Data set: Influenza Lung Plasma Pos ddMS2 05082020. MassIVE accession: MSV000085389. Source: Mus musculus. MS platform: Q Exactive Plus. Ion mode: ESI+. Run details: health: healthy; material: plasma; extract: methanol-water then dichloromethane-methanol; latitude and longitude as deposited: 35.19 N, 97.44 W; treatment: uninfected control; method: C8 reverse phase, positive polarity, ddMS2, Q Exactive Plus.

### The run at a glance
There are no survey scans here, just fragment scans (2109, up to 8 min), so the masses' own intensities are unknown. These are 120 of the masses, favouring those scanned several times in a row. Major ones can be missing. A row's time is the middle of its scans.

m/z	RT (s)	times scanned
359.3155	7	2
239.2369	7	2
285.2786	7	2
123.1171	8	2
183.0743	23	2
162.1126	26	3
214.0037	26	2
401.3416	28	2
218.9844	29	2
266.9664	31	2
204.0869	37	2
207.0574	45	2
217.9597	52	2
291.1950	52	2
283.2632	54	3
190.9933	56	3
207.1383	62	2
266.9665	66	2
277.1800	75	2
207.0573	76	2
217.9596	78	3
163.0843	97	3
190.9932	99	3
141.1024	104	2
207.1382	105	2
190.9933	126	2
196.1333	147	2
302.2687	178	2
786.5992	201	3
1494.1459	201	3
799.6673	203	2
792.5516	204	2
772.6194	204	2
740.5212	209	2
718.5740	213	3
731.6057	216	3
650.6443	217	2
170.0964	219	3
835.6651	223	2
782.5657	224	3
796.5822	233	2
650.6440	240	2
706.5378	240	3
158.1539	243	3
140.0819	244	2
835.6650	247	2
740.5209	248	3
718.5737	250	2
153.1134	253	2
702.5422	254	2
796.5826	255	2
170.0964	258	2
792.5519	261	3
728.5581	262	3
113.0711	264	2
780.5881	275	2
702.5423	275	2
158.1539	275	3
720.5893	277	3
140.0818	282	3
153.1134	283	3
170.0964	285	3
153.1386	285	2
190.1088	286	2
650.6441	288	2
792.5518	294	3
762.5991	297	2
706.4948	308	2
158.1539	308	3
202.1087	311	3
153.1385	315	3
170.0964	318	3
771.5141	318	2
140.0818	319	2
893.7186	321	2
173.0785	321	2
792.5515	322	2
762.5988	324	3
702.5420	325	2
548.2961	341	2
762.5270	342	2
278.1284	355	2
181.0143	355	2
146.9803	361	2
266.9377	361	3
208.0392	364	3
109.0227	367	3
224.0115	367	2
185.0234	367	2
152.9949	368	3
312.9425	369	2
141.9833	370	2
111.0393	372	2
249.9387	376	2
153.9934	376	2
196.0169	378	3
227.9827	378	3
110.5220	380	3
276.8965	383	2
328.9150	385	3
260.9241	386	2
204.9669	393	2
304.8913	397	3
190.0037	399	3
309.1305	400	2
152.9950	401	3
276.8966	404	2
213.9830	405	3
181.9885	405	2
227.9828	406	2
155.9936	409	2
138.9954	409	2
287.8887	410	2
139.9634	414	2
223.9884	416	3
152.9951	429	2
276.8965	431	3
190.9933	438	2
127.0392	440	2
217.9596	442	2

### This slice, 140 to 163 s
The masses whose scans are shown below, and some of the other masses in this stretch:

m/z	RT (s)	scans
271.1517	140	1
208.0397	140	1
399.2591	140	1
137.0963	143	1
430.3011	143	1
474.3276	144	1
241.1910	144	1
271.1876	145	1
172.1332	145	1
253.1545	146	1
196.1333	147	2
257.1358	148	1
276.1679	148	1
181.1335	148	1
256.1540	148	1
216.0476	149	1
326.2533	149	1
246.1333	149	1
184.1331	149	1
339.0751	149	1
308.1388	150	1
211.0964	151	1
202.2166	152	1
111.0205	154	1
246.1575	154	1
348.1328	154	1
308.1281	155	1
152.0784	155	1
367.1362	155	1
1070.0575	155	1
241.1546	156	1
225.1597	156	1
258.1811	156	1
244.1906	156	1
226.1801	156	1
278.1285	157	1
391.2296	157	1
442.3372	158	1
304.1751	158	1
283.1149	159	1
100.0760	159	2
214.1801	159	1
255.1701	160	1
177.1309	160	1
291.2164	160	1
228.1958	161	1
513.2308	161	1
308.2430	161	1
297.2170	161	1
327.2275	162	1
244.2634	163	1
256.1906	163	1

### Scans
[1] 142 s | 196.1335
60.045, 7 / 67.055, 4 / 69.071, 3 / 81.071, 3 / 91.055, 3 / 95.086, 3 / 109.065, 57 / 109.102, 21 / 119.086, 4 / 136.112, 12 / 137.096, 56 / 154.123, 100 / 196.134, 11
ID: Composition C11H18NO2+; not identified further. Confidence 1.00.
Fragment ions:
  m/z 60.045 C2H6NO+
  m/z 67.055 C5H7+
  m/z 109.065 C7H9O+
  m/z 109.102 C8H13+
  m/z 119.086 C9H11+
  m/z 136.112 C9H14N+
  m/z 137.096 C9H13O+
  m/z 154.123 C9H16NO+
  m/z 196.134 C11H18NO2+ (precursor)

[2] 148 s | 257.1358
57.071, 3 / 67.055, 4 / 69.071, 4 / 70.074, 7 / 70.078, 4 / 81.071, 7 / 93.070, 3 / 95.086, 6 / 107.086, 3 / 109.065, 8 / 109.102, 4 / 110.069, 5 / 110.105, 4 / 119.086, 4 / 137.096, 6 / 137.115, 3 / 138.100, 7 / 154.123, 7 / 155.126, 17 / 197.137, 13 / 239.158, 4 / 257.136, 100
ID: Fragments with one fitting formula: 119.086 C9H11+, 107.086 C8H11+, 95.086 C7H11+, 93.070 C7H9+, 81.071 C6H9+, 69.071 C5H9+, 67.055 C5H7+.

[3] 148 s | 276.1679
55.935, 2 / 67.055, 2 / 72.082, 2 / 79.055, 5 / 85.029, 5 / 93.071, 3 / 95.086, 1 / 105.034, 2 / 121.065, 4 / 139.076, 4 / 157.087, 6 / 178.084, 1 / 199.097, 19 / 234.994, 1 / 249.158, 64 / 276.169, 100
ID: Neutral losses: HCN to 249.158. Fragments with one fitting formula: 121.065 C8H9O+, 93.071 C7H9+, 85.029 C4H5O2+, 79.055 C6H7+.

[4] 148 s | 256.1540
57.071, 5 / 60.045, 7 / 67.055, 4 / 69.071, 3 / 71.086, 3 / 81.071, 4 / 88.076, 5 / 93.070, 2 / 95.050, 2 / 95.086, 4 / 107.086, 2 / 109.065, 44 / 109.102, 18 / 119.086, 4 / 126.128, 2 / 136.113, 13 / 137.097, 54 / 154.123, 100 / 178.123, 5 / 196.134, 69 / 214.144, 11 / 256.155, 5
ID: Composition C13H22NO4+; not identified further. Confidence 0.99.
Fragment ions:
  m/z 57.071 C4H9+
  m/z 60.045 C2H6NO+
  m/z 88.076 C4H10NO+
  m/z 95.086 C7H11+
  m/z 109.065 C7H9O+
  m/z 109.102 C8H13+
  m/z 119.086 C9H11+
  m/z 136.113 C9H14N+
  m/z 137.097 C9H13O+
  m/z 154.123 C9H16NO+
  m/z 178.123 C11H16NO+
  m/z 196.134 C11H18NO2+
  m/z 214.144 C11H20NO3+
  m/z 256.155 C13H22NO4+ (precursor)

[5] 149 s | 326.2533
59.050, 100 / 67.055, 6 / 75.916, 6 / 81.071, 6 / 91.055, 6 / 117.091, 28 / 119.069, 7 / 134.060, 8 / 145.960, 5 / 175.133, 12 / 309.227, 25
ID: Tentatively PPG (5), CC(O)COC(C)COC(C)COC(C)COC(C)CO (C15H32O6, [M+NH4]+). Confidence 0.69.
Fragment ions:
  m/z 59.050 C3H7O+
  m/z 67.055 C5H7+
  m/z 81.071 C6H9+
  m/z 91.055 C7H7+
  m/z 117.091 C6H13O2+
  m/z 175.133 C9H19O3+
Chance of each structure for C15H32O6 [M+NH4]+:
  PPG (5), CC(O)COC(C)COC(C)COC(C)COC(C)CO: 0.69
  OCCCOCCCOCCCOCCCOCCCO: 0.09
  CC(O)COCC(C)OC(C)COCC(C)OC(C)CO: 0.03
  something else: 0.19

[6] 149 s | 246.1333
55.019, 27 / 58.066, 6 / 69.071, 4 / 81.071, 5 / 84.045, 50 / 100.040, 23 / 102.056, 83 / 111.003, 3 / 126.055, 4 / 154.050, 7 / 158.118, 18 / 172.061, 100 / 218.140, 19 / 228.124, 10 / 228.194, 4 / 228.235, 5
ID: Ion C11H20NO5+, likely [M+H]+ of C11H19NO5; structure open. Confidence 0.94.
Fragment ions:
  m/z 55.019 C3H3O+
  m/z 58.066 C3H8N+
  m/z 81.071 C6H9+
  m/z 84.045 C4H6NO+
  m/z 100.040 C4H6NO2+
  m/z 102.056 C4H8NO2+
  m/z 126.055 C6H8NO2+
  m/z 158.118 C8H16NO2+
  m/z 172.061 C7H10NO4+
  m/z 218.140 C10H20NO4+
  m/z 228.124 C11H18NO4+

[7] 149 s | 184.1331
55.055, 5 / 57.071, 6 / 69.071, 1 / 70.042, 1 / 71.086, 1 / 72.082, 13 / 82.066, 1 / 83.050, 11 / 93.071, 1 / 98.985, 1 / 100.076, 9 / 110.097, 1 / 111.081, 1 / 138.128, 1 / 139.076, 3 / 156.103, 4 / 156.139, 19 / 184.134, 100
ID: Composition C10H18NO2+; not identified further. Confidence 0.99.
Fragment ions:
  m/z 55.055 C4H7+
  m/z 57.071 C4H9+
  m/z 71.086 C5H11+
  m/z 72.082 C4H10N+
  m/z 82.066 C5H8N+
  m/z 83.050 C5H7O+
  m/z 100.076 C5H10NO+
  m/z 139.076 C8H11O2+
  m/z 156.103 C8H14NO2+
  m/z 156.139 C9H18NO+
  m/z 184.134 C10H18NO2+ (precursor)

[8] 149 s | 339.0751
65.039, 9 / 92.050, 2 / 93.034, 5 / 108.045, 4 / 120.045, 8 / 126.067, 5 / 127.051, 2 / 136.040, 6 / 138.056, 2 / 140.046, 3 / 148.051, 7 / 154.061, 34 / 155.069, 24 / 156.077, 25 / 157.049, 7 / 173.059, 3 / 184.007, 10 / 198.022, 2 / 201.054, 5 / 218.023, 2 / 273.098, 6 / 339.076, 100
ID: Ion C13H15N4O5S+, likely [M+H]+ of C13H14N4O5S; structure open. Confidence 0.99.
Fragment ions:
  m/z 65.039 C5H5+
  m/z 92.050 C6H6N+
  m/z 93.034 C6H5O+
  m/z 108.045 C6H6NO+
  m/z 120.045 C7H6NO+
  m/z 126.067 C5H8N3O+
  m/z 127.051 C5H7N2O2+
  m/z 136.040 C7H6NO2+
  m/z 138.056 C7H8NO2+
  m/z 140.046 C5H6N3O2+
  m/z 148.051 C7H6N3O+
  m/z 154.061 C6H8N3O2+
  m/z 155.069 C6H9N3O2+•
  m/z 156.077 C6H10N3O2+
  m/z 157.049 C5H7N3O3+•
  m/z 184.007 C7H6NO3S+
  m/z 198.022 C8H8NO3S+
  m/z 201.054 C10H7N3O2+•
  m/z 339.076 C13H15N4O5S+ (precursor)
Chance of each structure for C13H14N4O5S [M+H]+:
  COc1cc(NS(=O)(=O)c2ccc(NC=O)cc2)nc(OC)n1: 0.49
  COc1cc(OC)nc(NS(=O)(=O)c2ccc(NC=O)cc2)n1 (in silico): 0.06
  something else: 0.45

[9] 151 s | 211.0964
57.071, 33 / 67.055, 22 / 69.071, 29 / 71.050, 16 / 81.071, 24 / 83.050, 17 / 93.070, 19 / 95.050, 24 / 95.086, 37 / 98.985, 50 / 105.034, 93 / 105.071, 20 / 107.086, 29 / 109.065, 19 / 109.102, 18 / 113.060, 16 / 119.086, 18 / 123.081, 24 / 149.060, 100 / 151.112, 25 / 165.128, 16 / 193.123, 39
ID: Fragments with one fitting formula: 151.112 C10H15O+, 123.081 C8H11O+, 119.086 C9H11+, 113.060 C6H9O2+, 109.102 C8H13+, 109.065 C7H9O+, 107.086 C8H11+, 105.071 C8H9+, 95.086 C7H11+, 95.050 C6H7O+, 93.070 C7H9+, 83.050 C5H7O+, 81.071 C6H9+, 71.050 C4H7O+, 69.071 C5H9+, 67.055 C5H7+, 57.071 C4H9+.

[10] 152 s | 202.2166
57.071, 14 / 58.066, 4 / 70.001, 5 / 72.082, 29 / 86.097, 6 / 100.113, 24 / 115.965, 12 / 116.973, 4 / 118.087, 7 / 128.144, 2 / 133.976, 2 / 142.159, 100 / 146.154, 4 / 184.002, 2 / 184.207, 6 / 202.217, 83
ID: Ion C12H28NO+, likely [M+H]+ of C12H27NO; structure open. Confidence 0.98.
Fragment ions:
  m/z 57.071 C4H9+
  m/z 58.066 C3H8N+
  m/z 72.082 C4H10N+
  m/z 86.097 C5H12N+
  m/z 100.113 C6H14N+
  m/z 142.159 C9H20N+
  m/z 184.207 C12H26N+
  m/z 202.217 C12H28NO+ (precursor)

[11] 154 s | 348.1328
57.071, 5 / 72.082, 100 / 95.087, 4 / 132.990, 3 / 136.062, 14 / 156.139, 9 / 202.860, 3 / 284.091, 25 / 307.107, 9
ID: Fragments with one fitting formula: 156.139 C9H18NO+, 136.062 C5H6N5+, 72.082 C4H10N+.

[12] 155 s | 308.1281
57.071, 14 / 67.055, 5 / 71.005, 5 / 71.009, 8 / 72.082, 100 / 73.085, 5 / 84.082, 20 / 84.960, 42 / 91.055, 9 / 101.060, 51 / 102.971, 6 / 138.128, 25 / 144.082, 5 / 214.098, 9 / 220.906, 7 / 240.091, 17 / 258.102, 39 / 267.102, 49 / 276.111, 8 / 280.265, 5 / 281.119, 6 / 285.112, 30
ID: Formula candidates: C19H18NO3+ 0.74. If right, neutral C19H17NO3, [M+H]+. Under C19H18NO3+: assigned ions: 281.119 C18H17O3+, 267.102 C17H15O3+, 144.082 C10H10N+, 101.060 C5H9O2+, 91.055 C7H7+, 84.082 C5H10N+, 72.082 C4H10N+, 67.055 C5H7+, 57.071 C4H9+.

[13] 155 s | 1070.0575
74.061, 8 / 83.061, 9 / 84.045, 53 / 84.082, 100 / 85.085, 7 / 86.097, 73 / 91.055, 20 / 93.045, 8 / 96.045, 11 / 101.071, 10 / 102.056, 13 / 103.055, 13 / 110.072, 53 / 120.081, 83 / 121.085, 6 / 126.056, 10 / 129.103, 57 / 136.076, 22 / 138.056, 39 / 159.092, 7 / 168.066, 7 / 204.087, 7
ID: Fragments with one fitting formula: 168.066 C8H10NO3+, 159.092 C10H11N2+, 138.056 C7H8NO2+, 136.076 C8H10NO+, 129.103 C6H13N2O+, 126.056 C6H8NO2+, 120.081 C8H10N+, 110.072 C5H8N3+, 103.055 C8H7+, 102.056 C4H8NO2+, 101.071 C4H9N2O+, 96.045 C5H6NO+, 93.045 C5H5N2+, 91.055 C7H7+, 86.097 C5H12N+, 84.082 C5H10N+, 84.045 C4H6NO+, 83.061 C4H7N2+, 74.061 C3H8NO+.

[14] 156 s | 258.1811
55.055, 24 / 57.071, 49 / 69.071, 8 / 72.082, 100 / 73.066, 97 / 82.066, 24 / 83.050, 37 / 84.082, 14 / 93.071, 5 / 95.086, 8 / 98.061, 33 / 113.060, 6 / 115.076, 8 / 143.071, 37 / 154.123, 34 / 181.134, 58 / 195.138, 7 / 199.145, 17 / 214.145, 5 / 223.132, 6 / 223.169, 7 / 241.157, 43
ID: Ion C12H24N3O3+, likely [M+NH4]+ of C12H20N2O3; structure open. Confidence 0.98.
Fragment ions:
  m/z 55.055 C4H7+
  m/z 57.071 C4H9+
  m/z 69.071 C5H9+
  m/z 72.082 C4H10N+
  m/z 73.066 C4H9O+
  m/z 82.066 C5H8N+
  m/z 83.050 C5H7O+
  m/z 84.082 C5H10N+
  m/z 93.071 C7H9+
  m/z 95.086 C7H11+
  m/z 98.061 C5H8NO+
  m/z 113.060 C6H9O2+
  m/z 115.076 C6H11O2+
  m/z 143.071 C7H11O3+
  m/z 154.123 C9H16NO+
  m/z 181.134 C10H17N2O+
  m/z 199.145 C10H19N2O2+
  m/z 214.145 C11H20NO3+
  m/z 241.157 C12H21N2O3+

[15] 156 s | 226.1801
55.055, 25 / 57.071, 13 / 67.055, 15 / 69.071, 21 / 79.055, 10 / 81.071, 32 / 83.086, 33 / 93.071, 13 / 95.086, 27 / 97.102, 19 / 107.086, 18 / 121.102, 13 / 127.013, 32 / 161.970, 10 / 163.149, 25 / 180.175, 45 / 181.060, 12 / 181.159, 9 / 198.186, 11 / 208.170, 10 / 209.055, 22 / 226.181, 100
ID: Composition C13H24NO2+; not identified further. Confidence 0.99.
Fragment ions:
  m/z 55.055 C4H7+
  m/z 57.071 C4H9+
  m/z 67.055 C5H7+
  m/z 69.071 C5H9+
  m/z 79.055 C6H7+
  m/z 81.071 C6H9+
  m/z 83.086 C6H11+
  m/z 93.071 C7H9+
  m/z 95.086 C7H11+
  m/z 97.102 C7H13+
  m/z 107.086 C8H11+
  m/z 121.102 C9H13+
  m/z 163.149 C12H19+
  m/z 180.175 C12H22N+
  m/z 181.159 C12H21O+
  m/z 198.186 C12H24NO+
  m/z 208.170 C13H22NO+
  m/z 226.181 C13H24NO2+ (precursor)

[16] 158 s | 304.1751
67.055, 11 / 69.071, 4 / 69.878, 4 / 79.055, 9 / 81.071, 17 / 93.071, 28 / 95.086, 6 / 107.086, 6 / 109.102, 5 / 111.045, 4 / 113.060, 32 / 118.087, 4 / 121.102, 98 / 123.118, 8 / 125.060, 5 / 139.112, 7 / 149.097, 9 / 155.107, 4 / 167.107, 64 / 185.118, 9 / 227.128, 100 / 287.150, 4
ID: Composition C14H26NO6+; not identified further. Confidence 0.99.
Fragment ions:
  m/z 67.055 C5H7+
  m/z 79.055 C6H7+
  m/z 81.071 C6H9+
  m/z 93.071 C7H9+
  m/z 95.086 C7H11+
  m/z 107.086 C8H11+
  m/z 109.102 C8H13+
  m/z 111.045 C6H7O2+
  m/z 113.060 C6H9O2+
  m/z 121.102 C9H13+
  m/z 123.118 C9H15+
  m/z 125.060 C7H9O2+
  m/z 139.112 C9H15O+
  m/z 149.097 C10H13O+
  m/z 155.107 C9H15O2+
  m/z 167.107 C10H15O2+
  m/z 185.118 C10H17O3+
  m/z 227.128 C12H19O4+

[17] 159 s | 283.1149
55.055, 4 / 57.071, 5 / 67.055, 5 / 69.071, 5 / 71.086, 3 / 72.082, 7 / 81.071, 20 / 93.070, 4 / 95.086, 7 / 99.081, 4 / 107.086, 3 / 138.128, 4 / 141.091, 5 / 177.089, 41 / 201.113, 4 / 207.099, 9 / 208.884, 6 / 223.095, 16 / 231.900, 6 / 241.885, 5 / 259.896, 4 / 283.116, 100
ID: Ion C12H20NaO6+, likely [M+Na]+ of C12H20O6; structure open. Confidence 0.98.
Fragment ions:
  m/z 55.055 C4H7+
  m/z 57.071 C4H9+
  m/z 67.055 C5H7+
  m/z 69.071 C5H9+
  m/z 71.086 C5H11+
  m/z 81.071 C6H9+
  m/z 93.070 C7H9+
  m/z 95.086 C7H11+
  m/z 99.081 C6H11O+
  m/z 107.086 C8H11+
  m/z 141.091 C8H13O2+
  m/z 177.089 C9H14NaO2+
  m/z 201.113 C10H17O4+
  m/z 223.095 C10H16NaO4+
  m/z 283.116 C12H20NaO6+ (precursor)

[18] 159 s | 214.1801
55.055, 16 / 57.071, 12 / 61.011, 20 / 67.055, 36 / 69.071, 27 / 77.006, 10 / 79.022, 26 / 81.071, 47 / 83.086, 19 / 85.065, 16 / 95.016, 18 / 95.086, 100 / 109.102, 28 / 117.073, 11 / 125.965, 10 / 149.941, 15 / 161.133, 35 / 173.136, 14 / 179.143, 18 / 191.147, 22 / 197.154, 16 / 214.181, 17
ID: Composition C12H24NO2+; not identified further. Confidence 0.99.
Fragment ions:
  m/z 55.055 C4H7+
  m/z 57.071 C4H9+
  m/z 67.055 C5H7+
  m/z 69.071 C5H9+
  m/z 81.071 C6H9+
  m/z 83.086 C6H11+
  m/z 85.065 C5H9O+
  m/z 95.086 C7H11+
  m/z 109.102 C8H13+
  m/z 161.133 C12H17+
  m/z 179.143 C12H19O+
  m/z 197.154 C12H21O2+
  m/z 214.181 C12H24NO2+ (precursor)

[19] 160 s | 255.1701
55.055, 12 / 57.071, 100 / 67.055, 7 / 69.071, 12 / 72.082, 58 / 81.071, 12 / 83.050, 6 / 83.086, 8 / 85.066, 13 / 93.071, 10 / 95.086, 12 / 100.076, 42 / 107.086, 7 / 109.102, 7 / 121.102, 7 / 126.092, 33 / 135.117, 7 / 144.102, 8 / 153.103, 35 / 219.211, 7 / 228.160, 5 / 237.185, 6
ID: Tentative composition C13H23N2O3+. Another ion of the same compound would help confirm this. Confidence 0.89.
Fragment ions:
  m/z 55.055 C4H7+
  m/z 57.071 C4H9+
  m/z 67.055 C5H7+
  m/z 69.071 C5H9+
  m/z 72.082 C4H10N+
  m/z 81.071 C6H9+
  m/z 83.050 C5H7O+
  m/z 83.086 C6H11+
  m/z 85.066 C5H9O+
  m/z 93.071 C7H9+
  m/z 95.086 C7H11+
  m/z 100.076 C5H10NO+
  m/z 107.086 C8H11+
  m/z 109.102 C8H13+
  m/z 121.102 C9H13+
  m/z 126.092 C7H12NO+
  m/z 135.117 C10H15+
  m/z 144.102 C7H14NO2+
  m/z 153.103 C8H13N2O+
  m/z 228.160 C12H22NO3+

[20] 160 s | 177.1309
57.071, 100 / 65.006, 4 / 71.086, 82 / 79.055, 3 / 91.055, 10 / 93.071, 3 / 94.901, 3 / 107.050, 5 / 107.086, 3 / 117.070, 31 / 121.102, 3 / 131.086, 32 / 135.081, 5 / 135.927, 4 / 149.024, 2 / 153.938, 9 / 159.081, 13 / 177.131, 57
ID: Ion C9H21OS+, likely [M+H]+ of C9H20OS; structure open. Confidence 0.89.
Fragment ions:
  m/z 57.071 C4H9+
  m/z 65.006 CH5OS+
  m/z 71.086 C5H11+
  m/z 177.131 C9H21OS+ (precursor)

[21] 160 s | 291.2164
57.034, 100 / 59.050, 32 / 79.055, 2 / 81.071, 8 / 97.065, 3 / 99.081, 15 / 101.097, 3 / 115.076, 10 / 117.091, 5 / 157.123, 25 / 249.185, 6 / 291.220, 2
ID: Tentatively C=CCOCC(C)OCC(C)OCC(C)OCC(C)O or a related isomer (C15H30O5, [M+H]+). Confidence 0.51.
Fragment ions:
  m/z 57.034 C3H5O+
  m/z 59.050 C3H7O+
  m/z 81.071 C6H9+
  m/z 99.081 C6H11O+
  m/z 115.076 C6H11O2+
  m/z 117.091 C6H13O2+
  m/z 157.123 C9H17O2+
  m/z 291.220 C15H31O5+ (precursor)
Chance of each structure for C15H30O5 [M+H]+:
  C=CCOCC(C)OCC(C)OCC(C)OCC(C)O: 0.40
  2-[2-[2-(2-prop-2-enoxypropoxy)propoxy]propoxy]propan-1-ol, C=CCOC(C)COC(C)COC(C)COC(C)CO: 0.18
  something else: 0.42

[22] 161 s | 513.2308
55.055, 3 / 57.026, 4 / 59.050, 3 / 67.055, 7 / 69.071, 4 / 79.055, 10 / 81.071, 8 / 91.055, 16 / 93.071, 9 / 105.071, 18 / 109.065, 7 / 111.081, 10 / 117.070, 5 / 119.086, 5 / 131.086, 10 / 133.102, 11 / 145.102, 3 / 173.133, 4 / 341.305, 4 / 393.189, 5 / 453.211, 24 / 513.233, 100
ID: Tentative composition C23H38NaO11+. Confidence 0.59.
Fragment ions:
  m/z 55.055 C4H7+
  m/z 59.050 C3H7O+
  m/z 67.055 C5H7+
  m/z 69.071 C5H9+
  m/z 79.055 C6H7+
  m/z 81.071 C6H9+
  m/z 91.055 C7H7+
  m/z 93.071 C7H9+
  m/z 105.071 C8H9+
  m/z 109.065 C7H9O+
  m/z 111.081 C7H11O+
  m/z 117.070 C9H9+
  m/z 119.086 C9H11+
  m/z 131.086 C10H11+
  m/z 133.102 C10H13+
  m/z 145.102 C11H13+
  m/z 173.133 C13H17+
  m/z 453.211 C21H34NaO9+
  m/z 513.233 C23H38NaO11+ (precursor)

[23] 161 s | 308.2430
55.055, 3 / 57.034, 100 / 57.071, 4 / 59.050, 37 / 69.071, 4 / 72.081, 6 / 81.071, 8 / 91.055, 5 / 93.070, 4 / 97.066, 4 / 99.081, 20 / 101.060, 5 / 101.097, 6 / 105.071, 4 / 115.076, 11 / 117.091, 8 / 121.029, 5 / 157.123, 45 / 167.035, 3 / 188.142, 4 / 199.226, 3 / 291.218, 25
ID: Elutes with scan 21, and the two masses fit one molecule, C15H30O5, as [M+H]+ there and [M+NH4]+ here. That would make the ion C15H34NO5+.
Fragment ions:
  m/z 57.034 C3H5O+
  m/z 57.071 C4H9+
  m/z 59.050 C3H7O+
  m/z 81.071 C6H9+
  m/z 91.055 C7H7+
  m/z 97.066 C6H9O+
  m/z 99.081 C6H11O+
  m/z 101.060 C5H9O2+
  m/z 101.097 C6H13O+
  m/z 115.076 C6H11O2+
  m/z 117.091 C6H13O2+
  m/z 157.123 C9H17O2+
  m/z 291.218 C15H31O5+

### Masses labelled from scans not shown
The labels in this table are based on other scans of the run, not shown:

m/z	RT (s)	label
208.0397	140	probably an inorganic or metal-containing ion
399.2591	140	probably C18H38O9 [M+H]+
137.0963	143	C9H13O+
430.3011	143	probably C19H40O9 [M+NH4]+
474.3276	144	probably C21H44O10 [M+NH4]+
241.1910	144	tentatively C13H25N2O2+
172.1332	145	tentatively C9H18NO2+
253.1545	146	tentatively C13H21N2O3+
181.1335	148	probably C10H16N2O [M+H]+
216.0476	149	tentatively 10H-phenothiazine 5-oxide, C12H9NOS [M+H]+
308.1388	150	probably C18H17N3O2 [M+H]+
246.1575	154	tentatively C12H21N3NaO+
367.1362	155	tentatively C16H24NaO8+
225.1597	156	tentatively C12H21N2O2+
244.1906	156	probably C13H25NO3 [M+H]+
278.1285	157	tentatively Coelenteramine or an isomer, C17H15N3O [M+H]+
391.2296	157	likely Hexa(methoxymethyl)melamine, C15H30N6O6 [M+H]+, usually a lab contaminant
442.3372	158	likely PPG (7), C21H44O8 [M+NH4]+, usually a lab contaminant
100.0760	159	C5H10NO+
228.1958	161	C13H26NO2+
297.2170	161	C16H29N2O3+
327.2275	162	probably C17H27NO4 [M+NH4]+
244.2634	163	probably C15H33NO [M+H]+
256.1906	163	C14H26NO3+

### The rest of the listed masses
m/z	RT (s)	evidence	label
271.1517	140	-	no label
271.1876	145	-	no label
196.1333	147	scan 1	C11H18NO2+
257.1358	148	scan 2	no label
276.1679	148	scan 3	no label
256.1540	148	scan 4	C13H22NO4+
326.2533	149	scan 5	tentatively PPG (5), C15H32O6 [M+NH4]+, usually a lab contaminant
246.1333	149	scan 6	probably C11H19NO5 [M+H]+
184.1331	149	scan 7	C10H18NO2+
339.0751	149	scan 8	probably C13H14N4O5S [M+H]+
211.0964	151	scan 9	no label
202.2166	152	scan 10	probably C12H27NO [M+H]+
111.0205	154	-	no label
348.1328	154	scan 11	no label
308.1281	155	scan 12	no label
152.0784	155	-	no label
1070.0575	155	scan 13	no label
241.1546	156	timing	probably [M+H]+ of the molecule that gives 258.1811 (C12H20N2O3)
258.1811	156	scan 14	probably C12H20N2O3 [M+NH4]+
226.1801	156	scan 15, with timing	probably [M+H-H2O]+ of the molecule that gives 244.1906 (C13H25NO3)
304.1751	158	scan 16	C14H26NO6+
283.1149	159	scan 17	probably C12H20O6 [M+Na]+
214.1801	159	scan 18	C12H24NO2+
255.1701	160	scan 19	tentatively C13H23N2O3+
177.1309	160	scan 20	probably C9H20OS [M+H]+
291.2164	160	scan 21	tentatively C=CCOCC(C)OCC(C)OCC(C)OCC(C)O or an isomer, C15H30O5 [M+H]+, usually a lab contaminant
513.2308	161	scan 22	tentatively C23H38NaO11+
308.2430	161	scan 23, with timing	probably [M+NH4]+ of the molecule that gives 291.2164 (tentatively C=CCOCC(C)OCC(C)OCC(C)OCC(C)O or an isomer), usually a lab contaminant

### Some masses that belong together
- At 156 s, 2 masses probably come from one molecule, C12H20N2O3: 258.1811 [M+NH4]+ and 241.1546 [M+H]+.
- At 156 s, 2 masses probably come from one molecule, C13H25NO3: 244.1906 [M+H]+ and 226.1801 [M+H-H2O]+.
- At 160 s, 2 masses probably come from one molecule, tentatively C=CCOCC(C)OCC(C)OCC(C)OCC(C)O or an isomer (C15H30O5), usually a lab contaminant: 291.2164 [M+H]+ and 308.2430 [M+NH4]+.